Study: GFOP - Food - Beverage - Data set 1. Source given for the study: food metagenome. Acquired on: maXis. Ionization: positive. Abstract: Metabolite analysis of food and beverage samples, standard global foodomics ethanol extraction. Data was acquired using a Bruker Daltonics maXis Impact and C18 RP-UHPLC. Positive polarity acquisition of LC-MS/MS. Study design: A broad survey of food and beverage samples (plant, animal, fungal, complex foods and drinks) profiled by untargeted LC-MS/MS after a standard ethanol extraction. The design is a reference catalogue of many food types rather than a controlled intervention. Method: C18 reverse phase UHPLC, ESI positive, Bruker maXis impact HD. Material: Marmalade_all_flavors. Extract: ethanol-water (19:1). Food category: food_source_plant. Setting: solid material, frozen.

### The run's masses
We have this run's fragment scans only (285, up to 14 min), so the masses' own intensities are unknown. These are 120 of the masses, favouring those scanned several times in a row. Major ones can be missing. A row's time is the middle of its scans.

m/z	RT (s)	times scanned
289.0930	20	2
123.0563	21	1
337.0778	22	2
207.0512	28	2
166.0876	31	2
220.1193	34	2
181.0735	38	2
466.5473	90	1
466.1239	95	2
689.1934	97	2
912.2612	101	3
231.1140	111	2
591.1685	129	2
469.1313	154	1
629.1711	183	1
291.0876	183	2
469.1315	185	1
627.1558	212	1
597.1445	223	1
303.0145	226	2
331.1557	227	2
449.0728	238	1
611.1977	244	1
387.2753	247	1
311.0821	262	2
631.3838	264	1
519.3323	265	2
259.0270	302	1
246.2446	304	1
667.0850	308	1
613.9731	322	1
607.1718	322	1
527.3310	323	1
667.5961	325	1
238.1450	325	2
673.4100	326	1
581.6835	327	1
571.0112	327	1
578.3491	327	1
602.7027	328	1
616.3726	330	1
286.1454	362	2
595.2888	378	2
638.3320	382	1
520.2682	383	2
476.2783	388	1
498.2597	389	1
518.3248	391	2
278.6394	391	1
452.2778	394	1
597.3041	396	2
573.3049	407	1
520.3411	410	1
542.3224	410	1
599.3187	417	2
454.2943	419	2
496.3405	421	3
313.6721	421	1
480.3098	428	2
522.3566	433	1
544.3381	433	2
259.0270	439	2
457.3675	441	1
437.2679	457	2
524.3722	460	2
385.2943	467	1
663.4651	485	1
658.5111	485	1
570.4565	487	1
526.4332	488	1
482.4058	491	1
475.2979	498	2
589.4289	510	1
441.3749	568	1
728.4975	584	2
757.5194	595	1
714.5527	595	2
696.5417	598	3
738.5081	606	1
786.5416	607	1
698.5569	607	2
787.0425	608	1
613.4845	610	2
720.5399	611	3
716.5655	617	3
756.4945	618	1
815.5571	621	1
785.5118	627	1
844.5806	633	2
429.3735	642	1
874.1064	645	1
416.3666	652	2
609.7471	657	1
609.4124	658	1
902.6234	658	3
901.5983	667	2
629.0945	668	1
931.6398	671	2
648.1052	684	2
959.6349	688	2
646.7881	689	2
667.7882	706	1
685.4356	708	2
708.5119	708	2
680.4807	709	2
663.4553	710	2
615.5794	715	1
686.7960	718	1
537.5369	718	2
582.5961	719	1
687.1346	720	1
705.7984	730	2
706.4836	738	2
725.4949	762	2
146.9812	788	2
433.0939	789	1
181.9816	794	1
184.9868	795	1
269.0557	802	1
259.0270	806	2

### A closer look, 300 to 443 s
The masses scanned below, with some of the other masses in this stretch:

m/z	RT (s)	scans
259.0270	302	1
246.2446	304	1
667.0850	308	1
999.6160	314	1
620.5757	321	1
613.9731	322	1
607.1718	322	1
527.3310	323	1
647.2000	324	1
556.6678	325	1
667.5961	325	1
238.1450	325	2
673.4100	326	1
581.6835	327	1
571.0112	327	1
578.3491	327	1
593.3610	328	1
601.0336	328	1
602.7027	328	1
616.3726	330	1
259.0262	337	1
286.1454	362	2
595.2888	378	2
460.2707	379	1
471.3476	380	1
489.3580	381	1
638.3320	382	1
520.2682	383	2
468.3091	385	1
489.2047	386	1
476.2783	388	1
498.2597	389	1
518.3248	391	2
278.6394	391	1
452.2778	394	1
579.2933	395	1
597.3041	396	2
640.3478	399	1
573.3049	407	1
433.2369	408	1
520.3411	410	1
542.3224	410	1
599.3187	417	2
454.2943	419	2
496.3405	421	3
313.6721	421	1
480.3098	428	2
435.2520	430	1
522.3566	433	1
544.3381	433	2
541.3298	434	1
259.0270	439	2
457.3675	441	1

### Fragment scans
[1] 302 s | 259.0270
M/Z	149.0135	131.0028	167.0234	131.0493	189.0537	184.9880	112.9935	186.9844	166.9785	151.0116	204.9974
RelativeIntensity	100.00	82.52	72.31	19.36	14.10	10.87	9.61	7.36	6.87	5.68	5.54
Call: Likely metal adduct ion. Confidence 0.82.

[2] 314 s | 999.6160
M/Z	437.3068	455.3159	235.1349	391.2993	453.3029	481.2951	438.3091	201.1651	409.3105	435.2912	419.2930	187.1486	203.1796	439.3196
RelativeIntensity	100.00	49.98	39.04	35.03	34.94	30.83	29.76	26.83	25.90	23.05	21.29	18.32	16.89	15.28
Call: No confident formula. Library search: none.

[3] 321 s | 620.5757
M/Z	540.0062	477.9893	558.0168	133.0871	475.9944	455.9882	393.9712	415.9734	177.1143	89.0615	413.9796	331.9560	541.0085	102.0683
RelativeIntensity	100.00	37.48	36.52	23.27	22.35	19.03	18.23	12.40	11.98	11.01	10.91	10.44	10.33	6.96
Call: Likely inorganic or metal-containing ion. Confidence 0.80.

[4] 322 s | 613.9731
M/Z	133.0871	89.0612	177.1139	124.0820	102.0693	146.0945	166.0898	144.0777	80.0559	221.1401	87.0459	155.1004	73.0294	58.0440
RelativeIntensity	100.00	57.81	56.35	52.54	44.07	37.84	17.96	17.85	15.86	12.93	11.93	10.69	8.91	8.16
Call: By mass alone: 89.0612 C4H9O2+, 87.0459 C4H7O2+, 73.0294 C3H5O2+. Often a marker: 89.0612 (polyethylene glycol unit); isomers are possible. No confident formula. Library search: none.

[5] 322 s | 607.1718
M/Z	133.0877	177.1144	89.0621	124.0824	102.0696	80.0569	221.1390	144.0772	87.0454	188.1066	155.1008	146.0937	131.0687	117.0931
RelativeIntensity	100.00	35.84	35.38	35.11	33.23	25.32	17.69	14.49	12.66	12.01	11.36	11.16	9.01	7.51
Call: By mass alone: 144.0772 C5H10N3O2+, 117.0931 C6H13O2+, 87.0454 C4H7O2+. No confident formula. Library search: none.

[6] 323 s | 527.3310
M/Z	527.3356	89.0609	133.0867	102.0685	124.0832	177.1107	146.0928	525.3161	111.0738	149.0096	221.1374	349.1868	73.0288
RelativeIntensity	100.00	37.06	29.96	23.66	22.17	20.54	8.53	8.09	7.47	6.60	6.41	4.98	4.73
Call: By mass alone: 146.0928 C5H12N3O2+, 89.0609 C4H9O2+, 73.0288 C3H5O2+. Often a marker: 89.0609 (polyethylene glycol unit); isomers are possible. No confident formula. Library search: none.

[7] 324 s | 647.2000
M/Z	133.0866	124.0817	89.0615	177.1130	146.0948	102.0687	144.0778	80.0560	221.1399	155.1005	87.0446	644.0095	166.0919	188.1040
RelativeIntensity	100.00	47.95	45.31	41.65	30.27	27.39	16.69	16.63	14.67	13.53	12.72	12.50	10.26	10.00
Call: By mass alone: 89.0615 C4H9O2+, 87.0446 C4H7O2+. Often a marker: 89.0615 (polyethylene glycol unit); isomers are possible. No confident formula. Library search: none.

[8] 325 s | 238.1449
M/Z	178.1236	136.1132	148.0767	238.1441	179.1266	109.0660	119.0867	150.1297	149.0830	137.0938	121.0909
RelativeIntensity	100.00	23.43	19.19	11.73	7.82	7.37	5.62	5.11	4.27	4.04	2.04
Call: Likely formula C13H19NO3 ([M+H]+, ion C13H20NO3+). Confidence 0.86.
Assigned peaks: 109.0660 C7H9O+; 119.0867 C9H11+; 136.1132 C9H14N+; 148.0767 C9H10NO+ loss of C4H10O2; 150.1297 C10H16N+ loss of C3H4O3; 178.1236 C11H16NO+ loss of C2H4O2; 238.1441 C13H20NO3+ (precursor)

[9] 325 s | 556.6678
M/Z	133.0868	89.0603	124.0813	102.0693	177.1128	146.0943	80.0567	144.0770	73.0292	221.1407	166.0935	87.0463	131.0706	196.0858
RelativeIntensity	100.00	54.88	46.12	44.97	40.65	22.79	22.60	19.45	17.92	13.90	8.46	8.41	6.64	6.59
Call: By mass alone: 144.0770 C5H10N3O2+, 89.0603 C4H9O2+, 73.0292 C3H5O2+. Often a marker: 89.0603 (polyethylene glycol unit); isomers are possible. No confident formula. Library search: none.

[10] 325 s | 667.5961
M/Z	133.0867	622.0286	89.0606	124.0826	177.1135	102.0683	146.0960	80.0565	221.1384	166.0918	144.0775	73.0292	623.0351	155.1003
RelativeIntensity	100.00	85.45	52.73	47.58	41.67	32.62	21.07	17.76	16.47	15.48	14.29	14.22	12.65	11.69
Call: By mass alone: 89.0606 C4H9O2+, 73.0292 C3H5O2+. Often a marker: 89.0606 (polyethylene glycol unit); isomers are possible. No confident formula. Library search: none.

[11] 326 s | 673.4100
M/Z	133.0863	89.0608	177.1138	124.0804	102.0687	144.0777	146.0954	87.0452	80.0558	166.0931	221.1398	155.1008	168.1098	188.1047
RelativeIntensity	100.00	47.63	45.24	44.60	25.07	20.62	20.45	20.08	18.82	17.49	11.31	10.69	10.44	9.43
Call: By mass alone: 89.0608 C4H9O2+, 87.0452 C4H7O2+. Often a marker: 89.0608 (polyethylene glycol unit); isomers are possible. No confident formula. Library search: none.

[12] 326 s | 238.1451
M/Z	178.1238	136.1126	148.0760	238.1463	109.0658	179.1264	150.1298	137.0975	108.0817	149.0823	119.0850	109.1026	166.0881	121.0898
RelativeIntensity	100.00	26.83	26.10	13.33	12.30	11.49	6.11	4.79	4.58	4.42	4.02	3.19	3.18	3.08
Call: Likely formula C13H19NO3 ([M+H]+, ion C13H20NO3+). Confidence 0.85.
Assigned peaks: 108.0817 C7H10N+; 109.0658 C7H9O+; 136.1126 C9H14N+; 137.0975 C9H13O+; 148.0760 C9H10NO+ loss of C4H10O2; 150.1298 C10H16N+ loss of C3H4O3; 178.1238 C11H16NO+ loss of C2H4O2; 238.1463 C13H20NO3+ (precursor)

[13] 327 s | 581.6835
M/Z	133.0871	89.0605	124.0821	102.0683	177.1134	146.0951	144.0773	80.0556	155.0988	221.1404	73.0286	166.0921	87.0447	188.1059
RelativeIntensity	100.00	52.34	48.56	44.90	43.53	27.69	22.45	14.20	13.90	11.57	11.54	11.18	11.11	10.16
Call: By mass alone: 89.0605 C4H9O2+, 87.0447 C4H7O2+, 73.0286 C3H5O2+. Often a marker: 89.0605 (polyethylene glycol unit); isomers are possible. No confident formula. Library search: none.

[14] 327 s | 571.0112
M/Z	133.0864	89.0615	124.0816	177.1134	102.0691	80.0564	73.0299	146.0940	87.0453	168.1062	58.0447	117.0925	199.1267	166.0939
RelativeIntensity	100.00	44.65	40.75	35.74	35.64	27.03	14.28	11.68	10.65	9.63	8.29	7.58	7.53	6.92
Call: By mass alone: 117.0925 C6H13O2+, 89.0615 C4H9O2+, 87.0453 C4H7O2+, 73.0299 C3H5O2+. Often a marker: 89.0615 (polyethylene glycol unit); isomers are possible. No confident formula. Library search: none.

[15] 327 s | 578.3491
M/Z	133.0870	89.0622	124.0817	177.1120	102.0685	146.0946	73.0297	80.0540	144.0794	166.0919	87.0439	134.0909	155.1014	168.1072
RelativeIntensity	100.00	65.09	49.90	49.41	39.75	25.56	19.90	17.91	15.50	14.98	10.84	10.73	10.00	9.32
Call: By mass alone: 87.0439 C4H7O2+, 73.0297 C3H5O2+. No confident formula. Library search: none.

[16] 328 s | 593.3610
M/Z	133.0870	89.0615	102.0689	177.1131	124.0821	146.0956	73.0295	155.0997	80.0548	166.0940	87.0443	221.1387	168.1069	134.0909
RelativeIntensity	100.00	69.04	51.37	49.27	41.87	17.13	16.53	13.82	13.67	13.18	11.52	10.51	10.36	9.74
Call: By mass alone: 89.0615 C4H9O2+, 87.0443 C4H7O2+, 73.0295 C3H5O2+. Often a marker: 89.0615 (polyethylene glycol unit); isomers are possible. No confident formula. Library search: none.

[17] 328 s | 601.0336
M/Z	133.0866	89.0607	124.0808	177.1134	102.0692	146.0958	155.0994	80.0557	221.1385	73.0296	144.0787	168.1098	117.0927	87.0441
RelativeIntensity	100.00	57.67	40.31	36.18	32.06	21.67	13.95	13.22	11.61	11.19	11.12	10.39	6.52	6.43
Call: By mass alone: 117.0927 C6H13O2+, 89.0607 C4H9O2+, 87.0441 C4H7O2+, 73.0296 C3H5O2+. Often a marker: 89.0607 (polyethylene glycol unit); isomers are possible. No confident formula. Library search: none.

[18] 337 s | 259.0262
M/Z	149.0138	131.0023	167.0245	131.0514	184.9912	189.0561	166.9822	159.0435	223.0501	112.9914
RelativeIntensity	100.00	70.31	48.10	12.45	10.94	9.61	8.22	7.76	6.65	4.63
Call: Likely metal adduct ion. Confidence 0.82.

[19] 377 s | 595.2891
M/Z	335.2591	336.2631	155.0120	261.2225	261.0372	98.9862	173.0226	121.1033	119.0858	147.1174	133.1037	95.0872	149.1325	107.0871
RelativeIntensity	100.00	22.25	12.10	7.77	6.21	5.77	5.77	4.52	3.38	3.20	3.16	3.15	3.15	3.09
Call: Probably LPI 18:3, C27H47O12P, as [M+H]+. Confidence 0.78.
Assigned peaks: 121.1033 C9H13+; 155.0120 C3H8O5P+; 173.0226 C3H10O6P+; 261.2225 C18H29O+; 335.2591 C21H35O3+

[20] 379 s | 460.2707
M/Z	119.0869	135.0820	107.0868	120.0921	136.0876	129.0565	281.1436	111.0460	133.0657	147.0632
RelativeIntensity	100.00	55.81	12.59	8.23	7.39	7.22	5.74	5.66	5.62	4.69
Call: By mass alone: 135.0820 C9H11O+, 119.0869 C9H11+, 111.0460 C6H7O2+, 107.0868 C8H11+. No confident formula. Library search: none.

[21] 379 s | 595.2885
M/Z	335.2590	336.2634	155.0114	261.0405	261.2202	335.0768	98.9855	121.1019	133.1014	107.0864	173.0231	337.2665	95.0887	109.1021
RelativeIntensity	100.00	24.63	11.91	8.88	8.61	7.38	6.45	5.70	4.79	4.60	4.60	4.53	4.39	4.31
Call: Probably LPI 18:3, C27H47O12P, as [M+H]+. Confidence 0.78.
Assigned peaks: 98.9855 H4O4P+; 107.0864 C8H11+; 109.1021 C8H13+; 121.1019 C9H13+; 133.1014 C10H13+; 155.0114 C3H8O5P+; 173.0231 C3H10O6P+; 335.0768 C9H20O11P+; 335.2590 C21H35O3+

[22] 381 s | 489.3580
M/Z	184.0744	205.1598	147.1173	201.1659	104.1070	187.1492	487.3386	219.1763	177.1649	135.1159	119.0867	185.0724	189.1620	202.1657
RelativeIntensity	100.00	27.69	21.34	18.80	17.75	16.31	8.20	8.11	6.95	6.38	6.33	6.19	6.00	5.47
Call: By mass alone: 119.0867 C9H11+, 104.1070 C5H14NO+. Often a marker: 104.1070 (choline); isomers are possible. No confident formula. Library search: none.

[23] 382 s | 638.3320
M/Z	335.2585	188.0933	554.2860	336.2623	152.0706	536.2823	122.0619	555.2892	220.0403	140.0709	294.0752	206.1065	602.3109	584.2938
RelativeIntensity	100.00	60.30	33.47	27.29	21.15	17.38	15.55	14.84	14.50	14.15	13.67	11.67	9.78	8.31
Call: Tentatively Hexosyl LPE 18:3, CCC=CCC=CCC=CCCCCCCCC(=O)OC(CO)COP(=O)(O)OCCNC1OC(CO)C(O)C(O)C1O or a related isomer (C29H52NO12P, [M+H]+). Confidence 0.57. Class: Glycerophospholipids.
Assigned peaks: 122.0619 C7H8NO+; 140.0709 C7H10NO2+; 152.0706 C8H10NO2+; 188.0933 C8H14NO4+; 294.0752 C10H17NO7P+; 335.2585 C21H35O3+; 536.2823 C28H43NO7P+; 602.3109 C29H49NO10P+ loss of 2 H2O
Possible structures for C29H52NO12P [M+H]+ (probability): Hexosyl LPE 18:3, CCC=CCC=CCC=CCCCCCCCC(=O)OC(CO)COP(=O)(O)OCCNC1OC(CO)C(O)C(O)C1O: 0.19; CCC=CCC=CCC=CCCCCCCCC(=O)OCC(O)COP(=O)(O)OCCNCC1(O)OCC(O)C(O)C1O (in silico): 0.07; CCC=CCC=CCC=CCCCCCCCC(=O)OC(CO)COP(=O)(O)OCCNCC1(O)OCC(O)C(O)C1O (in silico): 0.04; none of these: 0.70

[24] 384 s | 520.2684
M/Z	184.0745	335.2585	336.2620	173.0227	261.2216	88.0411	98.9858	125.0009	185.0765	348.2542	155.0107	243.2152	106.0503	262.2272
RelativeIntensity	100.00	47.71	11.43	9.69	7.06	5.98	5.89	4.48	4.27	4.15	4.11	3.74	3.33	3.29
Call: Probably LPS 18:3, C24H42NO9P, as [M+H]+. Confidence 0.76.
Assigned peaks: 88.0411 C3H6NO2+; 98.9858 H4O4P+; 125.0009 C2H6O4P+; 155.0107 C3H8O5P+; 173.0227 C3H10O6P+; 184.0745 C5H15NO4P+; 261.2216 C18H29O+; 335.2585 C21H35O3+; 348.2542 C21H34NO3+

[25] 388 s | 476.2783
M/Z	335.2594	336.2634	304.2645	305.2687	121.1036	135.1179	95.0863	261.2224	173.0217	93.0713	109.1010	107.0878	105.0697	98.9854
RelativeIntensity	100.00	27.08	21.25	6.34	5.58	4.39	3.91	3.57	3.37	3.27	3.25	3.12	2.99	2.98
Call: Lipid: LPE 18:3 (C23H42NO7P, [M+H]+).
Assigned peaks: 135.1179 C10H15+; 304.2645 C20H34NO+; 335.2594 C21H35O3+

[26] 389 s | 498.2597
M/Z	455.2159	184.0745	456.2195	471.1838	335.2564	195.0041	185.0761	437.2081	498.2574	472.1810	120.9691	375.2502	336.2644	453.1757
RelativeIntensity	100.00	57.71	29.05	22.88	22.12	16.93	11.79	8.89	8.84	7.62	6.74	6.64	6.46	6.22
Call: Comes out with scan 25, and together they fit one molecule, C23H42NO7P, as [M+H]+ there and [M+Na]+ here. So this ion is probably C23H42NNaO7P+.

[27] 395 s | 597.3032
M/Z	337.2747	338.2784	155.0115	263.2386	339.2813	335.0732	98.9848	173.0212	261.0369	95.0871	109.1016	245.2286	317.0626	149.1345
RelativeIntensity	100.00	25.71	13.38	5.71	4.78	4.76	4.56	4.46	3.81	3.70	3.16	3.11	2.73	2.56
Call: Tentatively the lipid LPI 18:2 (C27H49O12P, [M+H]+). Confidence 0.67.
Assigned peaks: 98.9848 H4O4P+; 155.0115 C3H8O5P+; 173.0212 C3H10O6P+; 263.2386 C18H31O+; 337.2747 C21H37O3+

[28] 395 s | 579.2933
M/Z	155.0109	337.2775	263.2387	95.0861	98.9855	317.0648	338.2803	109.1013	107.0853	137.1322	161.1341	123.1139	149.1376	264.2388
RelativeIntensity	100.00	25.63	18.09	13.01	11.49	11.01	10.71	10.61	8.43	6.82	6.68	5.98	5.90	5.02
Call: Comes out with scan 27, and together they fit one molecule, C27H49O12P, as [M+H]+ there and [M+H-H2O]+ here. The ion is then C27H48O11P+.
Assigned peaks: 95.0861 C7H11+; 98.9855 H4O4P+; 107.0853 C8H11+; 109.1013 C8H13+; 137.1322 C10H17+; 155.0109 C3H8O5P+; 161.1341 C12H17+; 263.2387 C18H31O+; 317.0648 C9H18O10P+; 337.2775 C21H37O3+

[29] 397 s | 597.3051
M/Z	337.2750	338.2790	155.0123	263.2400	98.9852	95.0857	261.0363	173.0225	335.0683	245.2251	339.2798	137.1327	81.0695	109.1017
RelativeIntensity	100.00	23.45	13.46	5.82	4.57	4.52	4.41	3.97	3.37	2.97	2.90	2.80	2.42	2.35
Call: Tentatively the lipid LPI 18:2 (C27H49O12P, [M+H]+). Confidence 0.67.
Assigned peaks: 95.0857 C7H11+; 98.9852 H4O4P+; 155.0123 C3H8O5P+; 263.2400 C18H31O+; 337.2750 C21H37O3+

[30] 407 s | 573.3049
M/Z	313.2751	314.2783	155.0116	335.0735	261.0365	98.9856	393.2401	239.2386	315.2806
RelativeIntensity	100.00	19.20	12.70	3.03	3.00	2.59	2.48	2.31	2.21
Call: Probably LPI 16:0, C25H49O12P, as [M+H]+. Confidence 0.90.
Assigned peaks: 155.0116 C3H8O5P+; 313.2751 C19H37O3+

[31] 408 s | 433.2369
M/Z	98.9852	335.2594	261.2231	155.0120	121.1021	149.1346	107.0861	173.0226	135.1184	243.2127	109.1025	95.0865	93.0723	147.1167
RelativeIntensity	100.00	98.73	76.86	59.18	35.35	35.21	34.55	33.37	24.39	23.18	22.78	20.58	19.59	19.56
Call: Likely formula C21H37O7P ([M+H]+, ion C21H38O7P+). Confidence 0.89. Class: Glycerophospholipids.
Assigned peaks: 95.0865 C7H11+; 98.9852 H4O4P+; 107.0861 C8H11+; 109.1025 C8H13+; 121.1021 C9H13+; 135.1184 C10H15+; 147.1167 C11H15+; 149.1346 C11H17+; 155.0120 C3H8O5P+; 173.0226 C3H10O6P+; 243.2127 C18H27+; 261.2231 C18H29O+; 335.2594 C21H35O3+ loss of H3PO4

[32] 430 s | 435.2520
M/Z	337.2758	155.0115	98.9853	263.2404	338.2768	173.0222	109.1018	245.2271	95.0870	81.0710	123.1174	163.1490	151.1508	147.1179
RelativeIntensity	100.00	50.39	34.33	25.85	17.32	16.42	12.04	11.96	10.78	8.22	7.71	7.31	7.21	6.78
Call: Tentatively the lipid LPA 18:2 (C21H39O7P, [M+H]+). Confidence 0.58.
Assigned peaks: 81.0710 C6H9+; 95.0870 C7H11+; 98.9853 H4O4P+; 109.1018 C8H13+; 123.1174 C9H15+; 147.1179 C11H15+; 155.0115 C3H8O5P+; 163.1490 C12H19+; 173.0222 C3H10O6P+; 245.2271 C18H29+; 263.2404 C18H31O+; 337.2758 C21H37O3+ loss of H3PO4

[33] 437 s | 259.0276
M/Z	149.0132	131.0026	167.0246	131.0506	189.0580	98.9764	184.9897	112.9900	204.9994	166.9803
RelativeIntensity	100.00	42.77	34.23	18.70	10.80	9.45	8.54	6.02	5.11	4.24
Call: Likely metal adduct ion. Confidence 0.82.

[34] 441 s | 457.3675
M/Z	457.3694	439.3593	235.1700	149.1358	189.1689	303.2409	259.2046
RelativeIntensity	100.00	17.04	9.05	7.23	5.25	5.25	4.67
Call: Likely formula C30H48O3 ([M+H]+, ion C30H49O3+). Confidence 0.75. Class: Prenol lipids.
Assigned peaks: 235.1700 C15H23O2+; 439.3593 C30H47O2+ loss of H2O; 457.3694 C30H49O3+ (precursor)
Possible structures for C30H48O3 [M+H]+ (probability): Oleanolic acid, CC1(C)CCC2(C(=O)O)CCC3(C)C(=CCC4C5(C)CCC(O)C(C)(C)C5CCC43C)C2C1: 0.38; Masticadienolic acid, CC(=CCCC(C)C1CCC2(C)C3=CCC4C(C)(C)C(O)CCC4(C)C3CCC12C)C(=O)O: 0.07; 7-Oxodihydrokarounidiol, CC1(CO)CCC2(C)CCC3(C)C4=C(CCC3(C)C2C1)C1(C)CCC(O)C(C)(C)C1CC4=O: 0.04; CC12C=C3CC(=O)C4C(C)(C)C(O)CCC4(C)C3CCC1C1(C)CCC(O)C(C)(C)C1CC2: 0.03; none of these: 0.48

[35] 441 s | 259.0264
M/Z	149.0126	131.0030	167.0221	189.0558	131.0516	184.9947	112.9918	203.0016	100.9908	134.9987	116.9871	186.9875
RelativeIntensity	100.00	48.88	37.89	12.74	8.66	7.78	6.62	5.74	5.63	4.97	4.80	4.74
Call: Likely metal adduct ion. Confidence 0.82.

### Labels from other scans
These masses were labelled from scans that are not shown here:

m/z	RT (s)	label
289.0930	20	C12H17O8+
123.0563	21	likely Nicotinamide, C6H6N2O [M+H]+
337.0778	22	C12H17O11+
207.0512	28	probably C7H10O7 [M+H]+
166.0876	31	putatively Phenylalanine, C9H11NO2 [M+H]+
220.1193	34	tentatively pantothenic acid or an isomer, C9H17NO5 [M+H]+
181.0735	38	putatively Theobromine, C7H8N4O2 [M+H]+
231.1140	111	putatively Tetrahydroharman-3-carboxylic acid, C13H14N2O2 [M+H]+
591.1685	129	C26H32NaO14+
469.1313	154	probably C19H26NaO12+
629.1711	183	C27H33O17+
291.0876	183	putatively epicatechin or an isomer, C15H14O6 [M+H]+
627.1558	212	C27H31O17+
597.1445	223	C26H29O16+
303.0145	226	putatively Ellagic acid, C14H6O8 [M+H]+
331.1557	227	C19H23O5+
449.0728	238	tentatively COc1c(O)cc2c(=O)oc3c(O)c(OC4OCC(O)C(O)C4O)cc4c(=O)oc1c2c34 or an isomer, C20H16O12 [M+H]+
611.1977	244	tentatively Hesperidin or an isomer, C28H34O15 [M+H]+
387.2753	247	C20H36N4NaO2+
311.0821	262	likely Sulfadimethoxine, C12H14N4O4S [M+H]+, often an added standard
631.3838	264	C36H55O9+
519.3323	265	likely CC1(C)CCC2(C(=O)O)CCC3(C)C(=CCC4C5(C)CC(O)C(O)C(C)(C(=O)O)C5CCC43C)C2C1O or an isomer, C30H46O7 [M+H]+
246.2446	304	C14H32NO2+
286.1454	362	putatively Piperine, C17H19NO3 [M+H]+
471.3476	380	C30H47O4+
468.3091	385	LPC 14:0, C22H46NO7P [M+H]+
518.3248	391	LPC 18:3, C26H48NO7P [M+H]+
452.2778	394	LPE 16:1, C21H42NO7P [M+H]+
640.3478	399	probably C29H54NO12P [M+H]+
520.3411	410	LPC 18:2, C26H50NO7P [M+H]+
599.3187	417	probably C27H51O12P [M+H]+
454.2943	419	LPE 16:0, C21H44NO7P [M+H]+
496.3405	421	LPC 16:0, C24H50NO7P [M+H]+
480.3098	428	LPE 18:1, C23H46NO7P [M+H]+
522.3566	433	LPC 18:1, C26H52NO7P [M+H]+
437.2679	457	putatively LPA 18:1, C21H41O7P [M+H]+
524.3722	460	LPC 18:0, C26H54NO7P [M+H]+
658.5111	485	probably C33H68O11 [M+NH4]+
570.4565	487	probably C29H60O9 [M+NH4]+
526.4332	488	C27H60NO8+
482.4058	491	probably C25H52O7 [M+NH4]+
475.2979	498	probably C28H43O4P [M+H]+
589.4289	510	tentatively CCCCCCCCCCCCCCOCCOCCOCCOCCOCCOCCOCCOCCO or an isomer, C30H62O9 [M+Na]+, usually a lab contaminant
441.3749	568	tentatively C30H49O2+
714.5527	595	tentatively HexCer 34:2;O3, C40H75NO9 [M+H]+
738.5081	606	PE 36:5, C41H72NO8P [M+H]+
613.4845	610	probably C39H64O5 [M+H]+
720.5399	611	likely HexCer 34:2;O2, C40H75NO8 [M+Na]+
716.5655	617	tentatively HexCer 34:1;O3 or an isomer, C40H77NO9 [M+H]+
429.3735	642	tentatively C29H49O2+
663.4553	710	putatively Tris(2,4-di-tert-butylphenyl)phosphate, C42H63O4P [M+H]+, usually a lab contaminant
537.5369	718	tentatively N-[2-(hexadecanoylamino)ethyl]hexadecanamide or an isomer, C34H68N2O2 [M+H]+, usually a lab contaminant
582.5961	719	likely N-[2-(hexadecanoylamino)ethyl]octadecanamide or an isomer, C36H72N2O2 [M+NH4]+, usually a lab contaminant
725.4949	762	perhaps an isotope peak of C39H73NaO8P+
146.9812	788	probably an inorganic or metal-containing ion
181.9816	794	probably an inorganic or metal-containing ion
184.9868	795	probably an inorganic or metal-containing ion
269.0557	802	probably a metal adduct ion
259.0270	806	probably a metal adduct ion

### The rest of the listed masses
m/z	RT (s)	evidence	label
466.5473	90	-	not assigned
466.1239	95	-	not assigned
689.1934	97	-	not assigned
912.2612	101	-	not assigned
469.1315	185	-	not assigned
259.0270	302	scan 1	probably a metal adduct ion
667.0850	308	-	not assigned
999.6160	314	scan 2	not assigned
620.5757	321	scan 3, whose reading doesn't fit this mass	not assigned
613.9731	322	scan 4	not assigned
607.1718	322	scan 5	not assigned
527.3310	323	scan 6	not assigned
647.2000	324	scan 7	not assigned
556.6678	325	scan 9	not assigned
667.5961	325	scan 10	not assigned
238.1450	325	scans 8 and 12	probably C13H19NO3 [M+H]+
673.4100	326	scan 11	not assigned
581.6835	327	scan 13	not assigned
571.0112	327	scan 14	not assigned
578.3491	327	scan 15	not assigned
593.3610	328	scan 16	not assigned
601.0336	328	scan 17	not assigned
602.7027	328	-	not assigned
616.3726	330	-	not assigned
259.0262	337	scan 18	probably a metal adduct ion
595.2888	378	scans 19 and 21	likely LPI 18:3, C27H47O12P [M+H]+
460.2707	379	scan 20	not assigned
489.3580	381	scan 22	not assigned
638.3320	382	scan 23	tentatively Hexosyl LPE 18:3 or an isomer, C29H52NO12P [M+H]+
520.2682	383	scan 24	likely LPS 18:3, C24H42NO9P [M+H]+
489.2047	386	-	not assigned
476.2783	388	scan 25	LPE 18:3, C23H42NO7P [M+H]+
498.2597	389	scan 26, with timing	probably [M+Na]+ of the molecule that gives 476.2783 (LPE 18:3)
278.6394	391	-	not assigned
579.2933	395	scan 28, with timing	probably [M+H-H2O]+ of the molecule that gives 597.3041 (tentatively LPI 18:2)
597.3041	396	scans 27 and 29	tentatively LPI 18:2, C27H49O12P [M+H]+
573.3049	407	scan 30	likely LPI 16:0, C25H49O12P [M+H]+
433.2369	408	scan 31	probably C21H37O7P [M+H]+
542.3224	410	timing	probably [M+Na]+ of the molecule that gives 520.3411 (LPC 18:2)
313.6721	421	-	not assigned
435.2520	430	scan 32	tentatively LPA 18:2, C21H39O7P [M+H]+
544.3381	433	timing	probably [M+Na]+ of the molecule that gives 522.3566 (LPC 18:1)
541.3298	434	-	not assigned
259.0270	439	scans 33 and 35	probably a metal adduct ion
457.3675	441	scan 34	probably C30H48O3 [M+H]+
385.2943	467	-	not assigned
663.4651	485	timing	probably [M+Na]+ of the molecule that gives 658.5111 (C33H68O11)
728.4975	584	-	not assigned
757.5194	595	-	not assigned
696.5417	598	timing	probably [M+H-H2O]+ of the molecule that gives 714.5527 (tentatively HexCer 34:2;O3)
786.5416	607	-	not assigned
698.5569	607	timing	probably [M+H]+ of the molecule that gives 720.5399 (likely HexCer 34:2;O2)
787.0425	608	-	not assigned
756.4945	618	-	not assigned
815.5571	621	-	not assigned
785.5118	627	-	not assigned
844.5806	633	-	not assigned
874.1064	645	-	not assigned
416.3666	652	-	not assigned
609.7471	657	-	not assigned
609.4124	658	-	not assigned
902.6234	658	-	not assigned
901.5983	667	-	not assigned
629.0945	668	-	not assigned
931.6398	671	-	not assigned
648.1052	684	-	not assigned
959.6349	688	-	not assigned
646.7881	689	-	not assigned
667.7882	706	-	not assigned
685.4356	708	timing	probably [M+Na]+ of the molecule that gives 663.4553 (putatively Tris(2,4-di-tert-butylphenyl)phosphate), usually a lab contaminant
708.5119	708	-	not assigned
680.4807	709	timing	probably [M+NH4]+ of the molecule that gives 663.4553 (putatively Tris(2,4-di-tert-butylphenyl)phosphate), usually a lab contaminant
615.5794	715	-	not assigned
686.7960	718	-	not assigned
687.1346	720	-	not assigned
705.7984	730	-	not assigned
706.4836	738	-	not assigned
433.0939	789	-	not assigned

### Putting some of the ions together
- At 388 s, 2 masses probably come from one molecule, LPE 18:3 (C23H42NO7P): 476.2783 [M+H]+ and 498.2597 [M+Na]+.
- At 396 s, 2 masses probably come from one molecule, tentatively LPI 18:2 (C27H49O12P): 597.3041 [M+H]+ and 579.2933 [M+H-H2O]+.
- At 410 s, 2 masses probably come from one molecule, LPC 18:2 (C26H50NO7P): 520.3411 [M+H]+ and 542.3224 [M+Na]+.
- At 433 s, 2 masses probably come from one molecule, LPC 18:1 (C26H52NO7P): 522.3566 [M+H]+ and 544.3381 [M+Na]+.
- At 485 s, 2 masses probably come from one molecule, C33H68O11: 658.5111 [M+NH4]+ and 663.4651 [M+Na]+.
- At 595 s, 2 masses probably come from one molecule, tentatively HexCer 34:2;O3 (C40H75NO9): 714.5527 [M+H]+ and 696.5417 [M+H-H2O]+.
- At 611 s, 2 masses probably come from one molecule, likely HexCer 34:2;O2 (C40H75NO8): 720.5399 [M+Na]+ and 698.5569 [M+H]+.
- At 710 s, 3 masses probably come from one molecule, putatively Tris(2,4-di-tert-butylphenyl)phosphate (C42H63O4P), usually a lab contaminant: 663.4553 [M+H]+, 685.4356 [M+Na]+ and 680.4807 [M+NH4]+.